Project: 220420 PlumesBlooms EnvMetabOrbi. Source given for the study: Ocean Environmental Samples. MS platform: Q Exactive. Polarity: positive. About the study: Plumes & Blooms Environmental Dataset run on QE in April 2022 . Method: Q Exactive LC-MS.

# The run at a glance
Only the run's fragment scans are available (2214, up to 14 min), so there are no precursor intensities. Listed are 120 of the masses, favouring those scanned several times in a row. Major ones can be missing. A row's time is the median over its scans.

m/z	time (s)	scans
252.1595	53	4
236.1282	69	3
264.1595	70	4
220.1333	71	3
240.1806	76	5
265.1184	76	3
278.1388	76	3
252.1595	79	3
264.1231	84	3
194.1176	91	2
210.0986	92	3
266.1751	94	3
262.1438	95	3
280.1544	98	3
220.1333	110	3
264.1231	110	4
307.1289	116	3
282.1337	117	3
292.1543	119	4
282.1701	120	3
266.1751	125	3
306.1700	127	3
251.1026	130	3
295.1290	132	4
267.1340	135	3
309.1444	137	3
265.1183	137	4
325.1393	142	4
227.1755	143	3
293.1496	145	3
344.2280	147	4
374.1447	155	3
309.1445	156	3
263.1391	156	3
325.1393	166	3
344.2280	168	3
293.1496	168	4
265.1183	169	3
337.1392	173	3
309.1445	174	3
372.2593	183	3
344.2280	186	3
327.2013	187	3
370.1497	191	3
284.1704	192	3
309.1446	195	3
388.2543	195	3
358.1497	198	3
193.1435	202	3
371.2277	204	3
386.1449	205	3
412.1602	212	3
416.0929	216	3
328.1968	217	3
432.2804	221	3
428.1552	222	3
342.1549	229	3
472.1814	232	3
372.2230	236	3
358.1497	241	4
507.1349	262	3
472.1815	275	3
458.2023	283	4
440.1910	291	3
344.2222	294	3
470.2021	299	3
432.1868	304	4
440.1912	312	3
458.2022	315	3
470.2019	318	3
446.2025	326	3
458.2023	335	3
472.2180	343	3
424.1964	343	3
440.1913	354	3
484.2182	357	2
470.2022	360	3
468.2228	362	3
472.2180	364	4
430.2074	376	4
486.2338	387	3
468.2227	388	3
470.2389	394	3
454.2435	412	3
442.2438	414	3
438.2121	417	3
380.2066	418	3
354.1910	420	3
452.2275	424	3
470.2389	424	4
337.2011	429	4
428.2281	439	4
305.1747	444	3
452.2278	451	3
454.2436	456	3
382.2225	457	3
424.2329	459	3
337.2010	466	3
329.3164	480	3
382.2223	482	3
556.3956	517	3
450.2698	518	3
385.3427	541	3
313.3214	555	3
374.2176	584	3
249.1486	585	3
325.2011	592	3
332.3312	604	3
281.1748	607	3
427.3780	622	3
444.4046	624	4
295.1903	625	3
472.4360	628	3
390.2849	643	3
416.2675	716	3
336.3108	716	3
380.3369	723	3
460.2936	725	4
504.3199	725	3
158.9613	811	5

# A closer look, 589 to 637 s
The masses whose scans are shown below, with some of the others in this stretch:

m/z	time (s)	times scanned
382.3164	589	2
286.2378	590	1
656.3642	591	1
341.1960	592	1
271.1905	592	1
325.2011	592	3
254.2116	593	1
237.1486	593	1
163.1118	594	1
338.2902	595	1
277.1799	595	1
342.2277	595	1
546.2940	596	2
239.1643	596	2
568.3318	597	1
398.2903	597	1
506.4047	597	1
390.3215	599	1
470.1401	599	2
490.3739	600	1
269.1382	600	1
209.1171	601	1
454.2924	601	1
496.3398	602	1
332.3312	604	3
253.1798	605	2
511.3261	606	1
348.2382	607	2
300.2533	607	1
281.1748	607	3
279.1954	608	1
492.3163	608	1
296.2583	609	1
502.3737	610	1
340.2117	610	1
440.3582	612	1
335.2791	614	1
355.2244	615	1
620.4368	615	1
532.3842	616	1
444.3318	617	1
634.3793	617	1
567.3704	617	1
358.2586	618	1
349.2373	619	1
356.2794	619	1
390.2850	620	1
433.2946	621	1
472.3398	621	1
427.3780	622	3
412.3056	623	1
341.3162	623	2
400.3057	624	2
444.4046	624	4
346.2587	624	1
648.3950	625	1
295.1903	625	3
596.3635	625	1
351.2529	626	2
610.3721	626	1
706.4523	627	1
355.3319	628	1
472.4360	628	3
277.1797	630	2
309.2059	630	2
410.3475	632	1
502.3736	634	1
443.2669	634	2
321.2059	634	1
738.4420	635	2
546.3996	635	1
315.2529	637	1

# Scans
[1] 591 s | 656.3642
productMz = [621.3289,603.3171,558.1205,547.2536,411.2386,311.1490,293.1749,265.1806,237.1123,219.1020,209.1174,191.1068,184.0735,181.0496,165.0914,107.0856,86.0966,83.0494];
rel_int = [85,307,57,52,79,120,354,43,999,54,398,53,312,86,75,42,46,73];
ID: Formula candidates: C33H54NO12+, score 0.73. The first would be C33H50O12 as [M+NH4]+. Assuming C33H54NO12+: peaks explained: 621.3289 C33H49O11+, 603.3171 C33H47O10+, 411.2386 C22H35O7+, 311.1490 C16H23O6+, 293.1749 C17H25O4+, 265.1806 C16H25O3+, 237.1123 C13H17O4+, 219.1020 C13H15O3+, 209.1174 C12H17O3+, 191.1068 C12H15O2+, 181.0496 C9H9O4+, 165.0914 C10H13O2+, 107.0856 C8H11+, 83.0494 C5H7O+. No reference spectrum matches.

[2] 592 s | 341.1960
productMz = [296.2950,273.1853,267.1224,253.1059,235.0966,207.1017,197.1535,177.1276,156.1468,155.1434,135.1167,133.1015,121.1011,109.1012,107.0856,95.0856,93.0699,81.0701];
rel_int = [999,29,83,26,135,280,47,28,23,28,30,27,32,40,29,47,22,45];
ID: Ion formula C18H29O6+; adduct and structure open. A better scan would help confirm this. Much of the strong signal is not assigned to this ion.

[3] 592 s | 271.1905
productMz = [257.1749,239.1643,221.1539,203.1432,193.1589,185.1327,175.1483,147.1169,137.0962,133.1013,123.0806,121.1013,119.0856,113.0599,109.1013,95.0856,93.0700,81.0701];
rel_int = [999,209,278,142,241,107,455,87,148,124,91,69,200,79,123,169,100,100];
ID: Tentatively the lipid FA 14:2;O2 methyl ester (C15H26O4, [M+H]+).
Peak assignments: m/z 257.1749 C14H25O4+; m/z 239.1643 C14H23O3+; m/z 221.1539 C14H21O2+; m/z 203.1432 C14H19O+; m/z 193.1589 C13H21O+; m/z 185.1327 C14H17+; m/z 175.1483 C13H19+; m/z 147.1169 C11H15+; m/z 137.0962 C9H13O+; m/z 133.1013 C10H13+; m/z 123.0806 C8H11O+; m/z 121.1013 C9H13+; m/z 119.0856 C9H11+; m/z 113.0599 C6H9O2+; m/z 109.1013 C8H13+; m/z 95.0856 C7H11+; m/z 93.0700 C7H9+; m/z 81.0701 C6H9+

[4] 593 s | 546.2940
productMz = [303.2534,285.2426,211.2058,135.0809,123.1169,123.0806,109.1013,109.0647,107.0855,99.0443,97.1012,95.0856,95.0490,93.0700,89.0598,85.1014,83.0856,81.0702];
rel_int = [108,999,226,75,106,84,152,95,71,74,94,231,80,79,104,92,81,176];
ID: Tentatively the lipid SQMG 14:0 (C23H44O11S, [M+NH4]+).
Peak assignments: m/z 303.2534 C17H35O4+; m/z 285.2426 C17H33O3+; m/z 211.2058 C14H27O+; m/z 135.0809 C9H11O+; m/z 123.1169 C9H15+; m/z 123.0806 C8H11O+; m/z 109.1013 C8H13+; m/z 109.0647 C7H9O+; m/z 107.0855 C8H11+; m/z 99.0443 C5H7O2+; m/z 97.1012 C7H13+; m/z 95.0856 C7H11+; m/z 95.0490 C6H7O+; m/z 93.0700 C7H9+; m/z 89.0598 C4H9O2+; m/z 85.1014 C6H13+; m/z 83.0856 C6H11+; m/z 81.0702 C6H9+

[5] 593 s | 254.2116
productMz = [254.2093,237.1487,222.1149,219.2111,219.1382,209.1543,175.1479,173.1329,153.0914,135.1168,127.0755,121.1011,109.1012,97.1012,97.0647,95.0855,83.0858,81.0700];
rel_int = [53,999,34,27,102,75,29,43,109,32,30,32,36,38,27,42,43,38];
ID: Ion formula C15H28NO2+; adduct and structure open. A better scan would help confirm this. Much of the strong signal is not assigned to this ion.

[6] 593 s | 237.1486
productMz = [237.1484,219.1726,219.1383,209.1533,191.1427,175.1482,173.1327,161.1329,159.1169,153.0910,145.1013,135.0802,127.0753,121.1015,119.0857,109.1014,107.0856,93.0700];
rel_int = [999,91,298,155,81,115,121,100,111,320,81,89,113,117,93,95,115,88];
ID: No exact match. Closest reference: Terrecyclic Acid, C=C1C(=O)CC2C3CCC(C(=O)O)C12CC3(C)C ([M+H]+ 249.1485), shifted by -12.0000 (-C). Formula C14H20O3, [M+H]+. The scaffold is a hypothesis.
Peak assignments: m/z 237.1484 C14H21O3+ precursor; m/z 219.1383 C14H19O2+; m/z 209.1533 C13H21O2+; m/z 191.1427 C13H19O+; m/z 175.1482 C13H19+; m/z 173.1327 C13H17+; m/z 161.1329 C12H17+; m/z 159.1169 C12H15+; m/z 153.0910 C9H13O2+; m/z 145.1013 C11H13+; m/z 135.0802 C9H11O+; m/z 121.1015 C9H13+; m/z 119.0857 C9H11+; m/z 109.1014 C8H13+; m/z 107.0856 C8H11+; m/z 93.0700 C7H9+

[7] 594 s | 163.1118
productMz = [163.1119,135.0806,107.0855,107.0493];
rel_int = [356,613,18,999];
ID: Ion formula C11H15O+; adduct and structure open.
Peak assignments: m/z 163.1119 C11H15O+ precursor; m/z 135.0806 C9H11O+; m/z 107.0493 C7H7O+
Candidates for C11H16O2 [M+H-H2O]+, with the chance of each: 1-(4-ethoxyphenyl)propan-1-ol, CCOc1ccc(C(O)CC)cc1, p=0.18; other, p=0.82

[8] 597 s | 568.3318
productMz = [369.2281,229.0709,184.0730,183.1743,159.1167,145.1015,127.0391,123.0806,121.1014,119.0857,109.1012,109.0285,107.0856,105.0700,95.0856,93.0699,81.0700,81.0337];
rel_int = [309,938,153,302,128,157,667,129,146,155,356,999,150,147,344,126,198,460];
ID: Ion C26H50NO12+, likely [M+NH4]+ of C26H46O12; structure open. Class: Saccharolipids.
Peak assignments: m/z 229.0709 C10H13O6+; m/z 183.1743 C12H23O+; m/z 159.1167 C12H15+; m/z 145.1015 C11H13+; m/z 127.0391 C6H7O3+; m/z 123.0806 C8H11O+; m/z 121.1014 C9H13+; m/z 119.0857 C9H11+; m/z 109.1012 C8H13+; m/z 109.0285 C6H5O2+; m/z 107.0856 C8H11+; m/z 105.0700 C8H9+; m/z 95.0856 C7H11+; m/z 93.0699 C7H9+; m/z 81.0700 C6H9+; m/z 81.0337 C5H5O+

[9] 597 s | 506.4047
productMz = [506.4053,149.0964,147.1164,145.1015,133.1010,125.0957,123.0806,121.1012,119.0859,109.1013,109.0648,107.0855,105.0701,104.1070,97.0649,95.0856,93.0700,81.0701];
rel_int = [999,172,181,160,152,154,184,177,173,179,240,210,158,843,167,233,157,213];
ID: Formula candidates: C27H56NO7+, score 0.78. Assuming C27H56NO7+: peaks explained: 149.0964 C10H13O+, 147.1164 C11H15+, 145.1015 C11H13+, 133.1010 C10H13+, 125.0957 C8H13O+, 123.0806 C8H11O+, 121.1012 C9H13+, 119.0859 C9H11+, 109.1013 C8H13+, 109.0648 C7H9O+, 107.0855 C8H11+, 105.0701 C8H9+, 97.0649 C6H9O+, 95.0856 C7H11+, 93.0700 C7H9+, 81.0701 C6H9+. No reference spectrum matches.

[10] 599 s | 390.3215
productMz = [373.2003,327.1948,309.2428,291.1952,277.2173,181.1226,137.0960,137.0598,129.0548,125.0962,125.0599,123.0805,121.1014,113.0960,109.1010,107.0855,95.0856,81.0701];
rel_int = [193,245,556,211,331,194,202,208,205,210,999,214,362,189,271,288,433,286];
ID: Tentative composition C21H44NO5+. This ion alone may not settle the call.
Peak assignments: m/z 309.2428 C19H33O3+; m/z 277.2173 C18H29O2+; m/z 181.1226 C11H17O2+; m/z 137.0960 C9H13O+; m/z 137.0598 C8H9O2+; m/z 129.0548 C6H9O3+; m/z 125.0962 C8H13O+; m/z 125.0599 C7H9O2+; m/z 123.0805 C8H11O+; m/z 121.1014 C9H13+; m/z 113.0960 C7H13O+; m/z 109.1010 C8H13+; m/z 107.0855 C8H11+; m/z 95.0856 C7H11+; m/z 81.0701 C6H9+

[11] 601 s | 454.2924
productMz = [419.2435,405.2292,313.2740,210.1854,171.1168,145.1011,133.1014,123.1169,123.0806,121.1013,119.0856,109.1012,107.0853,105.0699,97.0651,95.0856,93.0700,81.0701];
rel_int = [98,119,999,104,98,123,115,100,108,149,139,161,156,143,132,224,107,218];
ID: [M+H]+ of LPE 16:0, C21H44NO7P (rule-based lipid annotation). The spectrum gives chain length, not branching or attachment site.
Peak assignments: m/z 313.2740 C19H37O3+; m/z 210.1854 C13H24NO+; m/z 171.1168 C13H15+; m/z 145.1011 C11H13+; m/z 133.1014 C10H13+; m/z 123.1169 C9H15+; m/z 123.0806 C8H11O+; m/z 121.1013 C9H13+; m/z 119.0856 C9H11+; m/z 109.1012 C8H13+; m/z 107.0853 C8H11+; m/z 105.0699 C8H9+; m/z 97.0651 C6H9O+; m/z 95.0856 C7H11+; m/z 93.0700 C7H9+; m/z 81.0701 C6H9+

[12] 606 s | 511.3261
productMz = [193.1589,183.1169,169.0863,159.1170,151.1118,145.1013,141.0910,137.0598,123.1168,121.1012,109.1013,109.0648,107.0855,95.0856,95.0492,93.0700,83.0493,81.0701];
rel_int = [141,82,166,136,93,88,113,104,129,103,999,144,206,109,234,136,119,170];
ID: Ion C28H47O8+, likely [M+H]+ of C28H46O8; structure open.
Peak assignments: m/z 193.1589 C13H21O+; m/z 183.1169 C14H15+; m/z 169.0863 C9H13O3+; m/z 159.1170 C12H15+; m/z 151.1118 C10H15O+; m/z 145.1013 C11H13+; m/z 141.0910 C8H13O2+; m/z 137.0598 C8H9O2+; m/z 123.1168 C9H15+; m/z 121.1012 C9H13+; m/z 109.1013 C8H13+; m/z 109.0648 C7H9O+; m/z 107.0855 C8H11+; m/z 95.0856 C7H11+; m/z 95.0492 C6H7O+; m/z 93.0700 C7H9+; m/z 83.0493 C5H7O+; m/z 81.0701 C6H9+

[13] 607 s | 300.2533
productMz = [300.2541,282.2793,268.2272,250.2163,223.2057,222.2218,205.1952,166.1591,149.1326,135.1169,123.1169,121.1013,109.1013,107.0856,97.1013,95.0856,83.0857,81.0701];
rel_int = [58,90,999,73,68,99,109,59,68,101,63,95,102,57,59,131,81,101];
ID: Ion C17H34NO3+, likely [M+H]+ of C17H33NO3; structure open.
Peak assignments: m/z 300.2541 C17H34NO3+ precursor; m/z 268.2272 C16H30NO2+; m/z 250.2163 C16H28NO+; m/z 223.2057 C15H27O+; m/z 222.2218 C15H28N+; m/z 205.1952 C15H25+; m/z 166.1591 C11H20N+; m/z 149.1326 C11H17+; m/z 135.1169 C10H15+; m/z 123.1169 C9H15+; m/z 121.1013 C9H13+; m/z 109.1013 C8H13+; m/z 107.0856 C8H11+; m/z 97.1013 C7H13+; m/z 95.0856 C7H11+; m/z 83.0857 C6H11+; m/z 81.0701 C6H9+

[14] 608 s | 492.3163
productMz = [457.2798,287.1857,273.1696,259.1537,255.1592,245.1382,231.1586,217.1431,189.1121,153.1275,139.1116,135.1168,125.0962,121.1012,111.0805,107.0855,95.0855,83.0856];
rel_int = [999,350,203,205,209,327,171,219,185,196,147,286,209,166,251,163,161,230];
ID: Ion C24H46NO9+, likely [M+NH4]+ of C24H42O9; structure open.
Peak assignments: m/z 457.2798 C24H41O8+; m/z 287.1857 C15H27O5+; m/z 273.1696 C14H25O5+; m/z 259.1537 C13H23O5+; m/z 255.1592 C14H23O4+; m/z 245.1382 C12H21O5+; m/z 231.1586 C12H23O4+; m/z 217.1431 C11H21O4+; m/z 189.1121 C9H17O4+; m/z 153.1275 C10H17O+; m/z 139.1116 C9H15O+; m/z 135.1168 C10H15+; m/z 125.0962 C8H13O+; m/z 121.1012 C9H13+; m/z 111.0805 C7H11O+; m/z 107.0855 C8H11+; m/z 95.0855 C7H11+; m/z 83.0856 C6H11+

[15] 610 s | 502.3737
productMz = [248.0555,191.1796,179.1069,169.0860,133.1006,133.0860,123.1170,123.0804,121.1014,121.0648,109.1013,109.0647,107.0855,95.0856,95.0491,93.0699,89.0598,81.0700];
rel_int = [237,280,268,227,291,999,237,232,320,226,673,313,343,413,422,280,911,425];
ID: Tentative composition C27H52NO7+.
Peak assignments: m/z 191.1796 C14H23+; m/z 179.1069 C11H15O2+; m/z 169.0860 C9H13O3+; m/z 133.1006 C10H13+; m/z 123.1170 C9H15+; m/z 123.0804 C8H11O+; m/z 121.1014 C9H13+; m/z 121.0648 C8H9O+; m/z 109.1013 C8H13+; m/z 109.0647 C7H9O+; m/z 107.0855 C8H11+; m/z 95.0856 C7H11+; m/z 95.0491 C6H7O+; m/z 93.0699 C7H9+; m/z 81.0700 C6H9+

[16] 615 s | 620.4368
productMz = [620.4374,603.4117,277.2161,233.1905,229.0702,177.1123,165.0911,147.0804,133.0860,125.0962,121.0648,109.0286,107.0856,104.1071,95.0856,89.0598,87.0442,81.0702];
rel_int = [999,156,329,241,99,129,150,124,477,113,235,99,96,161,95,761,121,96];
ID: Ion formula C32H62NO10+; adduct and structure open.
Peak assignments: m/z 620.4374 C32H62NO10+ precursor; m/z 603.4117 C32H59O10+; m/z 277.2161 C18H29O2+; m/z 233.1905 C16H25O+; m/z 229.0702 C10H13O6+; m/z 177.1123 C8H17O4+; m/z 165.0911 C10H13O2+; m/z 147.0804 C10H11O+; m/z 133.0860 C6H13O3+; m/z 125.0962 C8H13O+; m/z 121.0648 C8H9O+; m/z 109.0286 C6H5O2+; m/z 107.0856 C8H11+; m/z 95.0856 C7H11+; m/z 89.0598 C4H9O2+; m/z 87.0442 C4H7O2+; m/z 81.0702 C6H9+

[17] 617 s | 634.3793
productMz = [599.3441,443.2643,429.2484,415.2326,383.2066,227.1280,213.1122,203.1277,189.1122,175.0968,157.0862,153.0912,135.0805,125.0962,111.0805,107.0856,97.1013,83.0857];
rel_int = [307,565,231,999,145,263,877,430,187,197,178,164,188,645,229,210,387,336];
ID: Ion C31H56NO12+, likely [M+NH4]+ of C31H52O12; structure open.
Peak assignments: m/z 599.3441 C31H51O11+; m/z 443.2643 C23H39O8+; m/z 429.2484 C22H37O8+; m/z 415.2326 C21H35O8+; m/z 383.2066 C20H31O7+; m/z 227.1280 C12H19O4+; m/z 213.1122 C11H17O4+; m/z 203.1277 C10H19O4+; m/z 189.1122 C9H17O4+; m/z 175.0968 C8H15O4+; m/z 157.0862 C8H13O3+; m/z 153.0912 C9H13O2+; m/z 135.0805 C9H11O+; m/z 125.0962 C8H13O+; m/z 111.0805 C7H11O+; m/z 107.0856 C8H11+; m/z 97.1013 C7H13+; m/z 83.0857 C6H11+

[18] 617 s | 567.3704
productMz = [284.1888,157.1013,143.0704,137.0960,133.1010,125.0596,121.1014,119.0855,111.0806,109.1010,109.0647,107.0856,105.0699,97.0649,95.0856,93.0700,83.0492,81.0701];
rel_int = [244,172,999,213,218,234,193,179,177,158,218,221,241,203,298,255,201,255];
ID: By mass alone: 157.1013 C12H13+, 143.0704 C7H11O3+, 137.0960 C9H13O+, 133.1010 C10H13+, 125.0596 C7H9O2+, 121.1014 C9H13+, 119.0855 C9H11+, 111.0806 C7H11O+, 109.1010 C8H13+, 109.0647 C7H9O+, 107.0856 C8H11+, 105.0699 C8H9+, 97.0649 C6H9O+, 95.0856 C7H11+, 93.0700 C7H9+, 83.0492 C5H7O+, 81.0701 C6H9+. No formula scored well. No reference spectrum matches.

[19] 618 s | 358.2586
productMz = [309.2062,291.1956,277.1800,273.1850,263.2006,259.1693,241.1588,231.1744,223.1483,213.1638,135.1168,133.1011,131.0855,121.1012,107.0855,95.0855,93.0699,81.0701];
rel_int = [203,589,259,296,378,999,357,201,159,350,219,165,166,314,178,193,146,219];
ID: Ion formula C19H36NO5+; adduct and structure open.
Peak assignments: m/z 309.2062 C18H29O4+; m/z 291.1956 C18H27O3+; m/z 277.1800 C17H25O3+; m/z 273.1850 C18H25O2+; m/z 263.2006 C17H27O2+; m/z 259.1693 C17H23O2+; m/z 241.1588 C17H21O+; m/z 231.1744 C16H23O+; m/z 213.1638 C16H21+; m/z 135.1168 C10H15+; m/z 133.1011 C10H13+; m/z 131.0855 C10H11+; m/z 121.1012 C9H13+; m/z 107.0855 C8H11+; m/z 95.0855 C7H11+; m/z 93.0699 C7H9+; m/z 81.0701 C6H9+

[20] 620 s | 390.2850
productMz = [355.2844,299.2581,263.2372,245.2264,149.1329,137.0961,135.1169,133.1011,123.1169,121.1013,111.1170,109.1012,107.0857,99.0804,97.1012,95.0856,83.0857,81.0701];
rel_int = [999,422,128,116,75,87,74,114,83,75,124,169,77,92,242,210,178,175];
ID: Tentative composition C20H40NO6+.
Peak assignments: m/z 299.2581 C18H35O3+; m/z 263.2372 C18H31O+; m/z 245.2264 C18H29+; m/z 149.1329 C11H17+; m/z 137.0961 C9H13O+; m/z 135.1169 C10H15+; m/z 133.1011 C10H13+; m/z 123.1169 C9H15+; m/z 121.1013 C9H13+; m/z 111.1170 C8H15+; m/z 109.1012 C8H13+; m/z 107.0857 C8H11+; m/z 99.0804 C6H11O+; m/z 97.1012 C7H13+; m/z 95.0856 C7H11+; m/z 83.0857 C6H11+; m/z 81.0701 C6H9+

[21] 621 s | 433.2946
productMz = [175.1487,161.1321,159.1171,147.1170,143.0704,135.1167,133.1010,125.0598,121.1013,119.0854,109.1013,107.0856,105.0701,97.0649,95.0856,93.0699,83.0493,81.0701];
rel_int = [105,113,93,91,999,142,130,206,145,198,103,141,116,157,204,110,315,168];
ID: Ion formula C26H41O5+; adduct and structure open.
Peak assignments: m/z 175.1487 C13H19+; m/z 161.1321 C12H17+; m/z 159.1171 C12H15+; m/z 147.1170 C11H15+; m/z 143.0704 C7H11O3+; m/z 135.1167 C10H15+; m/z 133.1010 C10H13+; m/z 125.0598 C7H9O2+; m/z 121.1013 C9H13+; m/z 119.0854 C9H11+; m/z 109.1013 C8H13+; m/z 107.0856 C8H11+; m/z 105.0701 C8H9+; m/z 97.0649 C6H9O+; m/z 95.0856 C7H11+; m/z 93.0699 C7H9+; m/z 83.0493 C5H7O+; m/z 81.0701 C6H9+

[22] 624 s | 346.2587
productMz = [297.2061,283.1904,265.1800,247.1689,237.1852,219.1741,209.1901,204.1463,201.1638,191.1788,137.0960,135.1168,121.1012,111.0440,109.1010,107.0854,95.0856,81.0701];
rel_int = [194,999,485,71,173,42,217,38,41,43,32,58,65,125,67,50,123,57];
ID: Ion C18H36NO5+, likely [M+NH4]+ of C18H32O5; structure open.
Peak assignments: m/z 297.2061 C17H29O4+; m/z 283.1904 C16H27O4+; m/z 265.1800 C16H25O3+; m/z 247.1689 C16H23O2+; m/z 237.1852 C15H25O2+; m/z 219.1741 C15H23O+; m/z 209.1901 C14H25O+; m/z 201.1638 C15H21+; m/z 135.1168 C10H15+; m/z 121.1012 C9H13+; m/z 111.0440 C6H7O2+; m/z 109.1010 C8H13+; m/z 107.0854 C8H11+; m/z 95.0856 C7H11+; m/z 81.0701 C6H9+

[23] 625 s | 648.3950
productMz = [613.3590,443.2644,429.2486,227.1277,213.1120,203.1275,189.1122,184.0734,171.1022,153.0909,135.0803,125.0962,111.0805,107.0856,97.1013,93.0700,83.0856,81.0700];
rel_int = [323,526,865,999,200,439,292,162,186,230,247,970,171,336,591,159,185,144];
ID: Ion C32H58NO12+, likely [M+NH4]+ of C32H54O12; structure open.
Peak assignments: m/z 613.3590 C32H53O11+; m/z 443.2644 C23H39O8+; m/z 429.2486 C22H37O8+; m/z 227.1277 C12H19O4+; m/z 213.1120 C11H17O4+; m/z 203.1275 C10H19O4+; m/z 189.1122 C9H17O4+; m/z 171.1022 C9H15O3+; m/z 153.0909 C9H13O2+; m/z 135.0803 C9H11O+; m/z 125.0962 C8H13O+; m/z 111.0805 C7H11O+; m/z 107.0856 C8H11+; m/z 97.1013 C7H13+; m/z 93.0700 C7H9+; m/z 83.0856 C6H11+; m/z 81.0700 C6H9+

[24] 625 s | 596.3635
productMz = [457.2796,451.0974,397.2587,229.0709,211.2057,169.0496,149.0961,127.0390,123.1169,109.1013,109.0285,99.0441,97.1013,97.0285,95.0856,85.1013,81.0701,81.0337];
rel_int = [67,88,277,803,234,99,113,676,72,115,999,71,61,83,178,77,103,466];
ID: Ion C28H54NO12+, likely [M+NH4]+ of C28H50O12; structure open. Class: Saccharolipids.
Peak assignments: m/z 229.0709 C10H13O6+; m/z 211.2057 C14H27O+; m/z 169.0496 C8H9O4+; m/z 149.0961 C10H13O+; m/z 127.0390 C6H7O3+; m/z 123.1169 C9H15+; m/z 109.1013 C8H13+; m/z 109.0285 C6H5O2+; m/z 99.0441 C5H7O2+; m/z 97.1013 C7H13+; m/z 97.0285 C5H5O2+; m/z 95.0856 C7H11+; m/z 85.1013 C6H13+; m/z 81.0701 C6H9+; m/z 81.0337 C5H5O+
Candidates for C28H50O12 [M+NH4]+, with the chance of each: Ustilipid F3, CCCCCCCCCCCCCC(=O)OC1C(OC(C)=O)C(CO)OC(OCC(O)C(O)CO)C1OC(C)=O, p=0.07; CCCCCCCCCCCCCC(=O)OC1C(O)C(COC(C)=O)OC(OCC(O)C(O)CO)C1OC(C)=O (in silico), p=0.03; other, p=0.90

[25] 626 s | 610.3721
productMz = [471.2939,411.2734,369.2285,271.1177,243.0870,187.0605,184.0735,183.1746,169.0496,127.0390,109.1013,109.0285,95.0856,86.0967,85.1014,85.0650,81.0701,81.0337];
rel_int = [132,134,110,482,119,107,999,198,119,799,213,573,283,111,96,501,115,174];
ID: Formula candidates: C29H57NO10P+, score 0.53. The first would be C29H56NO10P as [M+H]+. Assuming C29H57NO10P+: peaks explained: 411.2734 C23H39O6+, 271.1177 C13H19O6+, 243.0870 C11H15O6+, 187.0605 C8H11O5+, 184.0735 C5H15NO4P+, 183.1746 C12H23O+, 169.0496 C8H9O4+, 127.0390 C6H7O3+, 109.1013 C8H13+, 109.0285 C6H5O2+, 95.0856 C7H11+, 86.0967 C5H12N+, 85.1014 C6H13+, 85.0650 C5H9O+, 81.0701 C6H9+, 81.0337 C5H5O+. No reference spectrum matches.

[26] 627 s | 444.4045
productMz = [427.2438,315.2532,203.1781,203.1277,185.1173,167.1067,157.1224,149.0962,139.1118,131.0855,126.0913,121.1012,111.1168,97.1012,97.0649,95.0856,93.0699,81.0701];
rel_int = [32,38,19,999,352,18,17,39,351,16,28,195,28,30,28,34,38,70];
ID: Ion C26H54NO4+, likely [M+NH4]+ of C26H50O4; structure open. Class: Fatty Acyls.
Peak assignments: m/z 203.1277 C10H19O4+; m/z 185.1173 C10H17O3+; m/z 139.1118 C9H15O+; m/z 121.1012 C9H13+; m/z 81.0701 C6H9+
Candidates for C26H50O4 [M+NH4]+, with the chance of each: bis (2ethylhexyl) sebacate, CCCCC(CC)COC(=O)CCCCCCCCC(=O)OCC(CC)CCCC, p=0.22; Dioctyl sebacate, CCCCCCCCOC(=O)CCCCCCCCC(=O)OCCCCCCCC, p=0.08; other, p=0.70

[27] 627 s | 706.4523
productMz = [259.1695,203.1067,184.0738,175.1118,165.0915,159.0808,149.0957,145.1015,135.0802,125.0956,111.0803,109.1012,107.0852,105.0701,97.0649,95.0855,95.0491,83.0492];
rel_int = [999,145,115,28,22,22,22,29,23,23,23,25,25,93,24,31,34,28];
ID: Formula candidates: C39H64NO10+, score 0.79. Assuming C39H64NO10+: fragment formulas: 259.1695 C17H23O2+, 203.1067 C13H15O2+, 105.0701 C8H9+. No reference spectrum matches.

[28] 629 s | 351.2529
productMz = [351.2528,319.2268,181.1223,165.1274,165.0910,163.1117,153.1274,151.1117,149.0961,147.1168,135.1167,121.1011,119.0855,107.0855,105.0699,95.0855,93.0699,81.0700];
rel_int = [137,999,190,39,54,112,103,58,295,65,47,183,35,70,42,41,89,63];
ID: Ion formula C21H35O4+; adduct and structure open.
Peak assignments: m/z 351.2528 C21H35O4+ precursor; m/z 319.2268 C20H31O3+; m/z 181.1223 C11H17O2+; m/z 165.0910 C10H13O2+; m/z 163.1117 C11H15O+; m/z 153.1274 C10H17O+; m/z 151.1117 C10H15O+; m/z 149.0961 C10H13O+; m/z 147.1168 C11H15+; m/z 135.1167 C10H15+; m/z 121.1011 C9H13+; m/z 107.0855 C8H11+; m/z 105.0699 C8H9+; m/z 95.0855 C7H11+; m/z 93.0699 C7H9+; m/z 81.0700 C6H9+

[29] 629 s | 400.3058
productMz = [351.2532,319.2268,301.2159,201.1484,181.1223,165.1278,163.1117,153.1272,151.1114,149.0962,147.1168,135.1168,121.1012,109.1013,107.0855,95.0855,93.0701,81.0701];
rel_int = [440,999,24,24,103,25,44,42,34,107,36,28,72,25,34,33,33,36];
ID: Ion C22H42NO5+, likely [M+NH4]+ of C22H38O5; structure open.
Peak assignments: m/z 351.2532 C21H35O4+; m/z 319.2268 C20H31O3+; m/z 181.1223 C11H17O2+; m/z 163.1117 C11H15O+; m/z 153.1272 C10H17O+; m/z 149.0962 C10H13O+; m/z 121.1012 C9H13+

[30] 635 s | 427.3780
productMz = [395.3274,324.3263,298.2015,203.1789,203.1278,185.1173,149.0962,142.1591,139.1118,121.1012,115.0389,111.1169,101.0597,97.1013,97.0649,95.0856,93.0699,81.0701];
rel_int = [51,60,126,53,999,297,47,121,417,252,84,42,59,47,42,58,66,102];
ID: Comes out with scan 26, and the two masses fit one molecule, C26H50O4, as [M+NH4]+ there and [M+H]+ here. That would make the ion C26H51O4+.
Peak assignments: m/z 203.1789 C15H23+; m/z 203.1278 C10H19O4+; m/z 185.1173 C10H17O3+; m/z 149.0962 C10H13O+; m/z 139.1118 C9H15O+; m/z 121.1012 C9H13+; m/z 115.0389 C5H7O3+; m/z 111.1169 C8H15+; m/z 101.0597 C5H9O2+; m/z 97.1013 C7H13+; m/z 97.0649 C6H9O+; m/z 95.0856 C7H11+; m/z 93.0699 C7H9+; m/z 81.0701 C6H9+
Candidates for C26H50O4 [M+H]+, with the chance of each: bis (2ethylhexyl) sebacate, CCCCC(CC)COC(=O)CCCCCCCCC(=O)OCC(CC)CCCC, p=0.23; Dioctyl sebacate, CCCCCCCCOC(=O)CCCCCCCCC(=O)OCCCCCCCC, p=0.09; 10-O-(2-ethylhexyl) 1-O-octyl decanedioate, CCCCCCCCOC(=O)CCCCCCCCC(=O)OCC(CC)CCCC, p=0.05; bis(6-methylheptyl) decanedioate, CC(C)CCCCCOC(=O)CCCCCCCCC(=O)OCCCCCC(C)C, p=0.04; other, p=0.59

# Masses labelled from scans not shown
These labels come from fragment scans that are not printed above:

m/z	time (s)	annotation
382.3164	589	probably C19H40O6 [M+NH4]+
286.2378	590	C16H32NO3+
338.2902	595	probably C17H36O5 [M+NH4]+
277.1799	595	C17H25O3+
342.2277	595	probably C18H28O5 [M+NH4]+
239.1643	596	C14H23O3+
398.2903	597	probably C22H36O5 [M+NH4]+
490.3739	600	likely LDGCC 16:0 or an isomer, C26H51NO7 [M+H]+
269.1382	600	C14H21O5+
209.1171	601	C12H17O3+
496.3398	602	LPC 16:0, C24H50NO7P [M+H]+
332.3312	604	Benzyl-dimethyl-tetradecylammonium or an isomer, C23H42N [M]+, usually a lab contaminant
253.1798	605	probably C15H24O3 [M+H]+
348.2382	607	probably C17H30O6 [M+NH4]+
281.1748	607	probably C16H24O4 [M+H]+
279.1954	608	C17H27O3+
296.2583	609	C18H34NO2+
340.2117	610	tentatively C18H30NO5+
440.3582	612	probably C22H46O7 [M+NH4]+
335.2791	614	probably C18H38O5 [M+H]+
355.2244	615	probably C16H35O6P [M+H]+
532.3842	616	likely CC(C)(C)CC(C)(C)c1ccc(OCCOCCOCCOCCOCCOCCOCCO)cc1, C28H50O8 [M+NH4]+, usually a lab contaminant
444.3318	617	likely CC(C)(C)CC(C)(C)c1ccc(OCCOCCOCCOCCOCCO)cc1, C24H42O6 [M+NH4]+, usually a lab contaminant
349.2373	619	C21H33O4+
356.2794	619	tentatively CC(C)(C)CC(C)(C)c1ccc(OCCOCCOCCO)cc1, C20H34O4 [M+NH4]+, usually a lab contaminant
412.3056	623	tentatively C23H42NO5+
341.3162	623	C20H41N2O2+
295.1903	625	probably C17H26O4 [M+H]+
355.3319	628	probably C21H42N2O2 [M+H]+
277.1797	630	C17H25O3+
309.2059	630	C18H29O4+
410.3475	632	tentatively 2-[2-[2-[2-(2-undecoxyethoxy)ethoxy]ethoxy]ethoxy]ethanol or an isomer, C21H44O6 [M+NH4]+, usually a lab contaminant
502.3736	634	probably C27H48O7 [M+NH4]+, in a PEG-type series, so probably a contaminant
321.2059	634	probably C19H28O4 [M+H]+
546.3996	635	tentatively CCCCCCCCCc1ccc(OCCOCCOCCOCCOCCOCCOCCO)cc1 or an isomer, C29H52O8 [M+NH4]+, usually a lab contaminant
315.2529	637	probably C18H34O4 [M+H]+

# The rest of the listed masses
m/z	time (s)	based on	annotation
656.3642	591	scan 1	no label
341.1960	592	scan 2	probably C18H29O6+ (the spectrum may be mixed)
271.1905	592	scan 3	tentatively FA 14:2;O2 methyl ester, C15H26O4 [M+H]+
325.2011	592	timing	probably [M+H]+ of the molecule that gives 342.2277 (C18H28O5)
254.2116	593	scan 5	probably C15H28NO2+ (the spectrum may be mixed)
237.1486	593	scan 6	probably C14H20O3 [M+H]+
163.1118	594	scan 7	C11H15O+
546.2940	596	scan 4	tentatively SQMG 14:0, C23H44O11S [M+NH4]+
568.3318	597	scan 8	probably C26H46O12 [M+NH4]+
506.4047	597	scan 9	no label
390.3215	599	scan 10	tentatively C21H44NO5+
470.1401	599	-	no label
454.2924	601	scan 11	LPE 16:0, C21H44NO7P [M+H]+
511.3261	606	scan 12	probably C28H46O8 [M+H]+
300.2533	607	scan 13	probably C17H33NO3 [M+H]+
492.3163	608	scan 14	probably C24H42O9 [M+NH4]+
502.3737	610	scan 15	tentatively C27H52NO7+, in a PEG-type series, so probably a contaminant
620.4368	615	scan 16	C32H62NO10+, in a PEG-type series, so probably a contaminant
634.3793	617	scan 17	probably C31H52O12 [M+NH4]+
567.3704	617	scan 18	no label
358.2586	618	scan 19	C19H36NO5+
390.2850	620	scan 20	tentatively C20H40NO6+
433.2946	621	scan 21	C26H41O5+
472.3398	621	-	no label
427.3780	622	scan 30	probably C26H50O4 [M+H]+
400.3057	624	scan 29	probably C22H38O5 [M+NH4]+, in a PEG-type series, so probably a contaminant
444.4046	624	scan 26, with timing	probably [M+NH4]+ of the molecule that gives 427.3780 (C26H50O4)
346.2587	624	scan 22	probably C18H32O5 [M+NH4]+
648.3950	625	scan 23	probably C32H54O12 [M+NH4]+
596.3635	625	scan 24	probably C28H50O12 [M+NH4]+
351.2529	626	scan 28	C21H35O4+
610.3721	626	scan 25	no label
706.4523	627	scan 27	no label
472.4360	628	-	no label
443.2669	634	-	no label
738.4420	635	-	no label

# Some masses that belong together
- At 595 s, 2 masses probably come from one molecule, C18H28O5: 342.2277 [M+NH4]+ and 325.2011 [M+H]+.
- At 622 s, 2 masses probably come from one molecule, C26H50O4: 427.3780 [M+H]+ and 444.4046 [M+NH4]+.